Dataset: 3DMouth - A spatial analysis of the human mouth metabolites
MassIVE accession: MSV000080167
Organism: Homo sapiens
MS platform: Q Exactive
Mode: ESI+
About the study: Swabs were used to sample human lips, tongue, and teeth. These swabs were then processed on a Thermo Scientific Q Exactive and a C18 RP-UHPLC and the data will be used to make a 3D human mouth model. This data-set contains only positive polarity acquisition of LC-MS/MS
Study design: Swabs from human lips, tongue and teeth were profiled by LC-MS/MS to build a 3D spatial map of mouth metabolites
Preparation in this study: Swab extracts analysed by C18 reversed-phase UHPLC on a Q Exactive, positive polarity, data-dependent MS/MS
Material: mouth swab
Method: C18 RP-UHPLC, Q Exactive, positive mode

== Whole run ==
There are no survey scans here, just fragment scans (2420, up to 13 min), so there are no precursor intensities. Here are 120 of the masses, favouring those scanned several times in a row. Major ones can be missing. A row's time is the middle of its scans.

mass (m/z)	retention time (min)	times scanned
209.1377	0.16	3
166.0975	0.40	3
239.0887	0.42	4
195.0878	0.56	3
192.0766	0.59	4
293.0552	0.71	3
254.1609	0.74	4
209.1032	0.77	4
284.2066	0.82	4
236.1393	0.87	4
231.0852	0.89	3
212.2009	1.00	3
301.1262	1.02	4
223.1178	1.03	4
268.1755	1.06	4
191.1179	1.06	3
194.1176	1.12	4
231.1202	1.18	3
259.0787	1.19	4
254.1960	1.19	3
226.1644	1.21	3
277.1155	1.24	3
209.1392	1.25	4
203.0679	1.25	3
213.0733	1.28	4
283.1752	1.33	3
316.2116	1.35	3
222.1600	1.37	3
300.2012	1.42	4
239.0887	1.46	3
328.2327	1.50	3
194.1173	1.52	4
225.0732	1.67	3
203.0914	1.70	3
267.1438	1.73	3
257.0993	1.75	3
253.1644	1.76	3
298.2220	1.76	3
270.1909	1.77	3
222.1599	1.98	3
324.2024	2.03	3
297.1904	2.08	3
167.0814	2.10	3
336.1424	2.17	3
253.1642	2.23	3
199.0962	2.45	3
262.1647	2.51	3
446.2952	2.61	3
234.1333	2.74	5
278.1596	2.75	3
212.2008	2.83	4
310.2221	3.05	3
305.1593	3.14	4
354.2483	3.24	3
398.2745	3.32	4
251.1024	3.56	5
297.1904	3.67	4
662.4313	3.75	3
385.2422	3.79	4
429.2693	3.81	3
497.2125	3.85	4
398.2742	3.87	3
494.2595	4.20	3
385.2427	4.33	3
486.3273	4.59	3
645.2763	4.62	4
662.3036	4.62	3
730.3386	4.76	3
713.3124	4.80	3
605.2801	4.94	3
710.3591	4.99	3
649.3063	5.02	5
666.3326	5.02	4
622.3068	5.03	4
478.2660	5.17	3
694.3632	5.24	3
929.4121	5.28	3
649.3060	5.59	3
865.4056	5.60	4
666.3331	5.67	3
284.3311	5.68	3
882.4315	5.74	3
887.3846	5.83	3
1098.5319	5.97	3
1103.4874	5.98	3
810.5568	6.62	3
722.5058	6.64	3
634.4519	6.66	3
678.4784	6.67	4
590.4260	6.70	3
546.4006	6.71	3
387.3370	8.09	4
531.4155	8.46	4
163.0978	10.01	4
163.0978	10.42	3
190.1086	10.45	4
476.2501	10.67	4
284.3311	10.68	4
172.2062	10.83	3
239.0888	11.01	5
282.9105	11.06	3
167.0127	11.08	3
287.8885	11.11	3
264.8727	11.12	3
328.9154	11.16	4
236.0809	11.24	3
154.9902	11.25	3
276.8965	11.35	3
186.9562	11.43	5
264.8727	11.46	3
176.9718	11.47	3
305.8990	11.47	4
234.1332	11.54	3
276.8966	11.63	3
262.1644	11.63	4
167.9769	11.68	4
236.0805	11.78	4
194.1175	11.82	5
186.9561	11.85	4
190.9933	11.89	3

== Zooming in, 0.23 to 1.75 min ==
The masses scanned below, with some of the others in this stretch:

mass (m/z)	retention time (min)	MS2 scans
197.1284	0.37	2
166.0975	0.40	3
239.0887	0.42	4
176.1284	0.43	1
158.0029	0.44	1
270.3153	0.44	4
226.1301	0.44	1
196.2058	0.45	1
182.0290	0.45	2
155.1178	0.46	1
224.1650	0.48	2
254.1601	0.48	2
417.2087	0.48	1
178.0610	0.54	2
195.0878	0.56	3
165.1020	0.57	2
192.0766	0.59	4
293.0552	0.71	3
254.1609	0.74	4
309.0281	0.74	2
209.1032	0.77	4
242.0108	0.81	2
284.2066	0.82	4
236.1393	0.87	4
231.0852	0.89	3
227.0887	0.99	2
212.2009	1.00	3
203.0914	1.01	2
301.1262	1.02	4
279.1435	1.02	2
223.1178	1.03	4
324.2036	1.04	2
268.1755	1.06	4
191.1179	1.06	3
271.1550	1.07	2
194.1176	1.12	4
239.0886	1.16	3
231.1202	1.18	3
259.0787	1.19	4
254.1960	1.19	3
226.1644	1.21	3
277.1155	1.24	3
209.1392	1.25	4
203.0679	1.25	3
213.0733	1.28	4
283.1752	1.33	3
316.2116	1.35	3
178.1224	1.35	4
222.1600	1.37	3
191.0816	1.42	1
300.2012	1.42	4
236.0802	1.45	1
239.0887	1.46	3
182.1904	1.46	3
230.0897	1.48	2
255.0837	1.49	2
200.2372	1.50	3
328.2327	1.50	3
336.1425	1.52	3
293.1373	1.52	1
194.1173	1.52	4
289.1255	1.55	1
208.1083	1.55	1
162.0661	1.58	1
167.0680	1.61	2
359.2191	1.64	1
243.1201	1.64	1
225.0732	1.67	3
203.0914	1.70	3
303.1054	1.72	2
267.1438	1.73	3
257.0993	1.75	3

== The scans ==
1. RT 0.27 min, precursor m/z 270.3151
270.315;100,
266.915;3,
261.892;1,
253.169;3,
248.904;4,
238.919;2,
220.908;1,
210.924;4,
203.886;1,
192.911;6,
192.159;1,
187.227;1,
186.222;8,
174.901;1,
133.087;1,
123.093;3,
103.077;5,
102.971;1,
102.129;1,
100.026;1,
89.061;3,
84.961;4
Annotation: Tentative composition C18H40N+. A better scan would help confirm this.

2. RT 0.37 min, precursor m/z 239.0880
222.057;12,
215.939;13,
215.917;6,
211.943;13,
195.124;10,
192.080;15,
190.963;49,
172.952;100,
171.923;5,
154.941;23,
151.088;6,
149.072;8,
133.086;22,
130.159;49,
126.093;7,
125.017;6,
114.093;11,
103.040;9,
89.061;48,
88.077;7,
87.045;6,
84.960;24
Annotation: Low-mass fragments fit 89.061 C4H9O2+, 88.077 C4H10NO+, 87.045 C4H7O2+. No formula scored well. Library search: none.

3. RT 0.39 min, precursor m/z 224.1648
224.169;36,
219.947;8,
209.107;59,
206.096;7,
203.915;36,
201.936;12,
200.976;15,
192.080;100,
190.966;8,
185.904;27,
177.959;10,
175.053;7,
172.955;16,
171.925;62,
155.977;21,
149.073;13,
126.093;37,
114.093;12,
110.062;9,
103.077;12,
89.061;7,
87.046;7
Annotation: Tentative composition C11H23NNaO2+. This ion alone may not settle the call. Much of the strong signal is not assigned to this ion.

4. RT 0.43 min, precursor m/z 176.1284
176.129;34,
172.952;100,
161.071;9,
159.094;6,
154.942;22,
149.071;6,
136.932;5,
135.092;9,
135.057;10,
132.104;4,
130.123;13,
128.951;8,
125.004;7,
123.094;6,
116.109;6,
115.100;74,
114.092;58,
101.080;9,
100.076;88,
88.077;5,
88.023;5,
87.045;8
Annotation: Likely formula C8H17NO3 ([M+H]+, ion C8H18NO3+). (p = 0.81).
Peak formulas, by exact mass: 176.129: C8H18NO3+ precursor; 132.104: C6H14NO2+ (loss of C2H4O); 130.123: C7H16NO+ (loss of CH2O2); 116.109: C6H14NO+ (loss of C2H4O2); 114.092: C6H12NO+ (loss of C2H6O2); 100.076: C5H10NO+ (loss of C3H8O2); 88.077: C4H10NO+ (loss of C4H8O2); 87.045: C4H7O2+ (loss of C4H11NO)

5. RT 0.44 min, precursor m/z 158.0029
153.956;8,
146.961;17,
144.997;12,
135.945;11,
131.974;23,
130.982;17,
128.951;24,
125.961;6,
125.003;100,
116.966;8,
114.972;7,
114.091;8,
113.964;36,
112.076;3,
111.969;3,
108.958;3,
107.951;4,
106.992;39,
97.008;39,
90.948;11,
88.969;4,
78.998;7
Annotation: Likely inorganic or metal-containing ion. (p = 0.80)

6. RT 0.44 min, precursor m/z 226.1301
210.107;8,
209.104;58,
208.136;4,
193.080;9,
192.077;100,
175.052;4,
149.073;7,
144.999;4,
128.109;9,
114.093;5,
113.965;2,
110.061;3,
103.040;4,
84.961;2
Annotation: Tentative composition C9H16N5O2+. Much of the strong signal is not assigned to this ion.

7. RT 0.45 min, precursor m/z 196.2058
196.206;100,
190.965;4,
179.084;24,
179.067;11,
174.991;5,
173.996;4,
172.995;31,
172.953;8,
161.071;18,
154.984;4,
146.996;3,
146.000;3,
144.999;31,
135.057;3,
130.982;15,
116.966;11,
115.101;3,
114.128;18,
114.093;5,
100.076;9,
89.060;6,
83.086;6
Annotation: Tentative composition C13H26N+. A better scan would help confirm this. Much of the strong signal is not assigned to this ion.

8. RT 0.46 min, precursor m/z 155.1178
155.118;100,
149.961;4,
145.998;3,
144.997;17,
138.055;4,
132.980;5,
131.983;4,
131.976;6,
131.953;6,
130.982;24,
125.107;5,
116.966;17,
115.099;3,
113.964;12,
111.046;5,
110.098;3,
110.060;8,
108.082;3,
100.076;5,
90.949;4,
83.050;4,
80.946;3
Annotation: Likely formula C8H14N2O ([M+H]+, ion C8H15N2O+).

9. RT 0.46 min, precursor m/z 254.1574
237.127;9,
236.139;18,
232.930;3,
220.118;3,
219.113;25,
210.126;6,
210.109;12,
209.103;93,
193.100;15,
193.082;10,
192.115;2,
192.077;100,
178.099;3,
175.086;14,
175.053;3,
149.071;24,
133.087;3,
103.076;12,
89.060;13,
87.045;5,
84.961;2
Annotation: Low-mass fragments fit 89.060 C4H9O2+. No formula scored well. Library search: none.

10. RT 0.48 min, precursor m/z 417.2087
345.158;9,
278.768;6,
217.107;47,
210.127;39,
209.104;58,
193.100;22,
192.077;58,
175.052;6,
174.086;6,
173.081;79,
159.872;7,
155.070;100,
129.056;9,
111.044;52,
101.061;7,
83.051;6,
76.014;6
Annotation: Tentative composition C20H33O9+. A better scan would help confirm this. (p = 0.85).
Peak formulas, by exact mass: 345.158: C16H25O8+ (loss of C4H8O); 217.107: C10H17O5+; 209.104: C8H17O6+; 129.056: C6H9O3+; 111.044: C6H7O2+; 101.061: C5H9O2+; 83.051: C5H7O+

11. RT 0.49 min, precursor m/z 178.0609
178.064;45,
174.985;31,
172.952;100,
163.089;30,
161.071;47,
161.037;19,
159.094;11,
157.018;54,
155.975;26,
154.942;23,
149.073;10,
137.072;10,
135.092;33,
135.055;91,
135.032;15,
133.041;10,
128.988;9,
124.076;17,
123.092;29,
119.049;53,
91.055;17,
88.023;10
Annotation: Likely formula C8H7N3O2 ([M+H]+, ion C8H8N3O2+).

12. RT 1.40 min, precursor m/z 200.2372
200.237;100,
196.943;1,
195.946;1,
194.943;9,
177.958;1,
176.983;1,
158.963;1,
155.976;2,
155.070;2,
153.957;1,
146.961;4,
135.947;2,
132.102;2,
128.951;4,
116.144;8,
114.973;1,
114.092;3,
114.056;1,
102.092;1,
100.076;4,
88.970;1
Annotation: Tentative composition C13H30N+. A better scan would help confirm this.

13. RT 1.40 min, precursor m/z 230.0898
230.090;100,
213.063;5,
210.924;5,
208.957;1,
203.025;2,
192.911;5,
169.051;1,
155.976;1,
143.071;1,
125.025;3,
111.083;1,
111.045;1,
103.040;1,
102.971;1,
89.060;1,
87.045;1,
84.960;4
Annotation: The ion is C10H13N3NaO2+. This ion alone may not settle the call.

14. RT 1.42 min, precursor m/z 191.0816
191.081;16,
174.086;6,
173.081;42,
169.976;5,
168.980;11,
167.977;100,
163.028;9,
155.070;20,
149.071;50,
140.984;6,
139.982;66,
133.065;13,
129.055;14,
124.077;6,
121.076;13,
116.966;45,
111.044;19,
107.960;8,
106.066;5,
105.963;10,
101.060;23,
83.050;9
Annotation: Likely inorganic or metal-containing ion. A better scan would help confirm this. (p = 0.78)

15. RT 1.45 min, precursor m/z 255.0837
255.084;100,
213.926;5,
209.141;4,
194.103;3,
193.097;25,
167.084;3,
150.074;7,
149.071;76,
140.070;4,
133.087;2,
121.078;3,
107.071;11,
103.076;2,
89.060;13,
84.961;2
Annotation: Tentative composition C10H16NaO6+. This ion alone may not settle the call.

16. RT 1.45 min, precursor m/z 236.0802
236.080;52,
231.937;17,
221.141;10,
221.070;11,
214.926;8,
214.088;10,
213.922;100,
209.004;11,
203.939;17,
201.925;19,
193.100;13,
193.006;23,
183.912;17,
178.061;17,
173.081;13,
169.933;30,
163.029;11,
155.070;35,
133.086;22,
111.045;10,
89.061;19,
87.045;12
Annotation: Low-mass fragments fit 89.061 C4H9O2+, 87.045 C4H7O2+. No formula scored well. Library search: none.

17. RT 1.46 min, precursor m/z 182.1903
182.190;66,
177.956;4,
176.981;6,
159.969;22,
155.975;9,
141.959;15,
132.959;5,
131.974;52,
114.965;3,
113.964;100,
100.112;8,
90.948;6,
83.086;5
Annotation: The ion is C12H24N+. Much of the strong signal is not assigned to this ion.

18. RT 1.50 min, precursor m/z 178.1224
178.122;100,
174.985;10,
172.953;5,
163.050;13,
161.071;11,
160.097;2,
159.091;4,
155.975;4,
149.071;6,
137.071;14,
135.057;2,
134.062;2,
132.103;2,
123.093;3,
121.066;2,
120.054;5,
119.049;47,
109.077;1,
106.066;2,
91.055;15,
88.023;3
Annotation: Tentative composition C11H16NO+.

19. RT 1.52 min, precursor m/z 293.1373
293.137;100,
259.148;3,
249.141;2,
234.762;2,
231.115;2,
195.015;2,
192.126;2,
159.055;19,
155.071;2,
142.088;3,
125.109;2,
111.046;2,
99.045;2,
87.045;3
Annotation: Likely formula C15H18N4O ([M+Na]+, ion C15H18N4NaO+). (p = 0.86). Class: Benzene and substituted derivatives. This ion alone may not settle the call.
Peak formulas, by exact mass: 293.137: C15H18N4NaO+ precursor; 125.109: C7H13N2+

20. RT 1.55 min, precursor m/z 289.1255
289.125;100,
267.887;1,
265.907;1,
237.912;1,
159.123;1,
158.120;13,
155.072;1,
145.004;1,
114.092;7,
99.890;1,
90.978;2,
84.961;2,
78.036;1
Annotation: Tentative composition C11H22NaO7+. This ion alone may not settle the call.

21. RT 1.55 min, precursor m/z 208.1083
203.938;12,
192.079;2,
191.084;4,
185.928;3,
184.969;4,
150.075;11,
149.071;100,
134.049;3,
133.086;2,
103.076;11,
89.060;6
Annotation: Likely formula C10H13N3O2 ([M+H]+, ion C10H14N3O2+). (p = 0.73).
Peak formulas, by exact mass: 149.071: C8H9N2O+ (loss of C2H5NO); 103.076: C5H11O2+

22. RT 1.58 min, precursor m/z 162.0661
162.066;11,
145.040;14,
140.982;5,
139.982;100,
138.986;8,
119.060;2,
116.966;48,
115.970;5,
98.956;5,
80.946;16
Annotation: Tentative composition C8H8N3O+. Much of the strong signal is not assigned to this ion.

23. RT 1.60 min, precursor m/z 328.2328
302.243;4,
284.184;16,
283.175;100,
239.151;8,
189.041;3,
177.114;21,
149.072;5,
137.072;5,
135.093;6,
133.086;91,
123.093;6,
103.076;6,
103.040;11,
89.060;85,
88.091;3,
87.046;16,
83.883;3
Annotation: Tentatively CCOCCOCCOCCOCCOCCOCCO (C14H30O7, [M+NH4]+). (p = 0.61). Class: Organooxygen compounds.
Possible structures for C14H30O7 [M+NH4]+ (probability): 0.61 CCOCCOCCOCCOCCOCCOCCO; 0.39 none of these
Peak formulas, by exact mass: 283.175: C12H27O7+ (loss of C2H7N); 239.151: C10H23O6+ (loss of C4H11NO); 177.114: C8H17O4+; 103.076: C5H11O2+; 103.040: C4H7O3+; 89.060: C4H9O2+; 87.046: C4H7O2+

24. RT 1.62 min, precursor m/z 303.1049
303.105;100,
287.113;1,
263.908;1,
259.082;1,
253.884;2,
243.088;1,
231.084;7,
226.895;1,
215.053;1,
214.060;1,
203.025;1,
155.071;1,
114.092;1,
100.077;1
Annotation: Tentative composition C11H20NaO8+. (p = 0.55).
Peak formulas, by exact mass: 303.105: C11H20NaO8+ precursor; 243.088: C11H15O6+; 231.084: C8H16NaO6+ (loss of C3H4O2)

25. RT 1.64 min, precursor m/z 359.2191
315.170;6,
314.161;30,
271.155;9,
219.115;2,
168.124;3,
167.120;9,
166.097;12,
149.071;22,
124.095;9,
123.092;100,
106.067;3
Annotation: Tentative composition C18H27N6O2+. (p = 0.65).
Peak formulas, by exact mass: 314.161: C16H20N5O2+ (loss of C2H7N); 271.155: C15H19N4O+ (loss of C3H8N2O); 167.120: C9H15N2O+; 166.097: C8H12N3O+; 149.071: C8H9N2O+; 123.092: C7H11N2+

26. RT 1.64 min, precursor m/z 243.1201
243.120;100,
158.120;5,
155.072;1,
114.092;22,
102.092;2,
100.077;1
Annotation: The ion is C10H20NaO5+. This ion alone may not settle the call.

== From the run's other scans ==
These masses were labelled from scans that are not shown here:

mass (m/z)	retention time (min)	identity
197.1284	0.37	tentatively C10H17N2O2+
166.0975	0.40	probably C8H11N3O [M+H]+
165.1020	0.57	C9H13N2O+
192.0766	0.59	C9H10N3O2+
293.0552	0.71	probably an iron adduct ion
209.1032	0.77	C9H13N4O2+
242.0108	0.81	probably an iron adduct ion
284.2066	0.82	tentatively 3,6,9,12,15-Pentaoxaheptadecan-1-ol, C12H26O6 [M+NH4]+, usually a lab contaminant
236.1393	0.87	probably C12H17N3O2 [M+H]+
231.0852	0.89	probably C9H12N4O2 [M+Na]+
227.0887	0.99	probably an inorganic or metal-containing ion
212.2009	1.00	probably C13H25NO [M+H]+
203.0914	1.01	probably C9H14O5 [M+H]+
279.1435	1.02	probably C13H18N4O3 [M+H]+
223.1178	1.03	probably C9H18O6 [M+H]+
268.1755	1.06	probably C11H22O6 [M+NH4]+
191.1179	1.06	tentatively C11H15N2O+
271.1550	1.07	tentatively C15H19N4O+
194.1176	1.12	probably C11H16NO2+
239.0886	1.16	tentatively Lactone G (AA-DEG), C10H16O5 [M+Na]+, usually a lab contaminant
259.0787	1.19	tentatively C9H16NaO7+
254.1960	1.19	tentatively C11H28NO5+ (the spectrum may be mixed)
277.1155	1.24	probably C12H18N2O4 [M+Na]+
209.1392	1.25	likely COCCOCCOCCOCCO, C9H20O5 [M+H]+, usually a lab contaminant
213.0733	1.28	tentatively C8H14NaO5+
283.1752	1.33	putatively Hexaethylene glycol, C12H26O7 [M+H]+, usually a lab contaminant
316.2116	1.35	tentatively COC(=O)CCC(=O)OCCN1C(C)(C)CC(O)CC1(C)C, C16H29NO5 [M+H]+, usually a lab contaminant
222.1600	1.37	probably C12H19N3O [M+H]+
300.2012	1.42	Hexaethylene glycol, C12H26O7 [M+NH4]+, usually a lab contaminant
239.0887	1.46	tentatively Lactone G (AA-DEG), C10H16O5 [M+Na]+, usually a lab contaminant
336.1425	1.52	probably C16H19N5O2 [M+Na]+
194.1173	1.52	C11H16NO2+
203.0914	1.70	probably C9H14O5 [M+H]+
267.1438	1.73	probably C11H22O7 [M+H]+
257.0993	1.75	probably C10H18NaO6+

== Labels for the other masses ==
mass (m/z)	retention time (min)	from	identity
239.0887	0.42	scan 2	unknown
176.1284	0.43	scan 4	probably C8H17NO3 [M+H]+
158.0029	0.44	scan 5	probably an inorganic or metal-containing ion
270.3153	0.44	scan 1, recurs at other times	tentatively C18H40N+ (perhaps background, or a peak's tail)
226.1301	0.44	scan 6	tentatively C9H16N5O2+ (the spectrum may be mixed)
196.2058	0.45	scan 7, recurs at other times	tentatively C13H26N+ (the spectrum may be mixed) (perhaps background, or a peak's tail)
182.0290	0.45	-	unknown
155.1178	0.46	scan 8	probably C8H14N2O [M+H]+
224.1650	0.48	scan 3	tentatively C11H23NNaO2+ (the spectrum may be mixed)
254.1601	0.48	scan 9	unknown
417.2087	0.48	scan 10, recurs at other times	tentatively C20H33O9+ (perhaps background, or a peak's tail)
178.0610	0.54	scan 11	probably C8H7N3O2 [M+H]+
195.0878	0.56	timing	probably [M+NH4]+ of the molecule that gives 178.0610 (C8H7N3O2)
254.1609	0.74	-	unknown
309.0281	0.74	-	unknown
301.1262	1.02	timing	probably [M+Na]+ of the molecule that gives 279.1435 (C13H18N4O3)
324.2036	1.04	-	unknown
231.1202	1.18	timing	probably [M+Na]+ of the molecule that gives 209.1392 (likely COCCOCCOCCOCCO), usually a lab contaminant
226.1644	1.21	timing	probably [M+NH4]+ of the molecule that gives 209.1392 (likely COCCOCCOCCOCCO), usually a lab contaminant
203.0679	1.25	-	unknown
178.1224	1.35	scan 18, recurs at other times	tentatively C11H16NO+ (perhaps background, or a peak's tail)
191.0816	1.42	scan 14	probably an inorganic or metal-containing ion
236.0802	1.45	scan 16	unknown
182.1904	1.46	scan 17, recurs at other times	probably C12H24N+ (the spectrum may be mixed) (perhaps background, or a peak's tail)
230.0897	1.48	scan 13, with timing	probably [M+Na]+ of the molecule that gives 208.1083 (C10H13N3O2)
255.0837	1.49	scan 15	tentatively C10H16NaO6+
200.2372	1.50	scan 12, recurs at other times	tentatively C13H30N+ (perhaps background, or a peak's tail)
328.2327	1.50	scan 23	tentatively CCOCCOCCOCCOCCOCCOCCO, C14H30O7 [M+NH4]+, usually a lab contaminant
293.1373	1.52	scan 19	probably C15H18N4O [M+Na]+
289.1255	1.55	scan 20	tentatively C11H22NaO7+
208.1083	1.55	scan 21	probably C10H13N3O2 [M+H]+
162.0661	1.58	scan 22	tentatively C8H8N3O+ (the spectrum may be mixed)
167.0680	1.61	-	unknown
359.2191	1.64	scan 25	tentatively C18H27N6O2+
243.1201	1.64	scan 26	probably C10H20NaO5+
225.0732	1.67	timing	probably [M+Na]+ of the molecule that gives 203.0914 (C9H14O5)
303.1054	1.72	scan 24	tentatively C11H20NaO8+

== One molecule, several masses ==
- At 0.54 min, 2 masses probably come from one molecule, C8H7N3O2: 178.0610 [M+H]+ and 195.0878 [M+NH4]+.
- At 1.02 min, 2 masses probably come from one molecule, C13H18N4O3: 279.1435 [M+H]+ and 301.1262 [M+Na]+.
- At 1.25 min, 3 masses probably come from one molecule, likely COCCOCCOCCOCCO (C9H20O5), usually a lab contaminant: 209.1392 [M+H]+, 231.1202 [M+Na]+ and 226.1644 [M+NH4]+.
- At 1.55 min, 2 masses probably come from one molecule, C10H13N3O2: 208.1083 [M+H]+ and 230.0897 [M+Na]+.
- At 1.70 min, 2 masses probably come from one molecule, C9H14O5: 203.0914 [M+H]+ and 225.0732 [M+Na]+.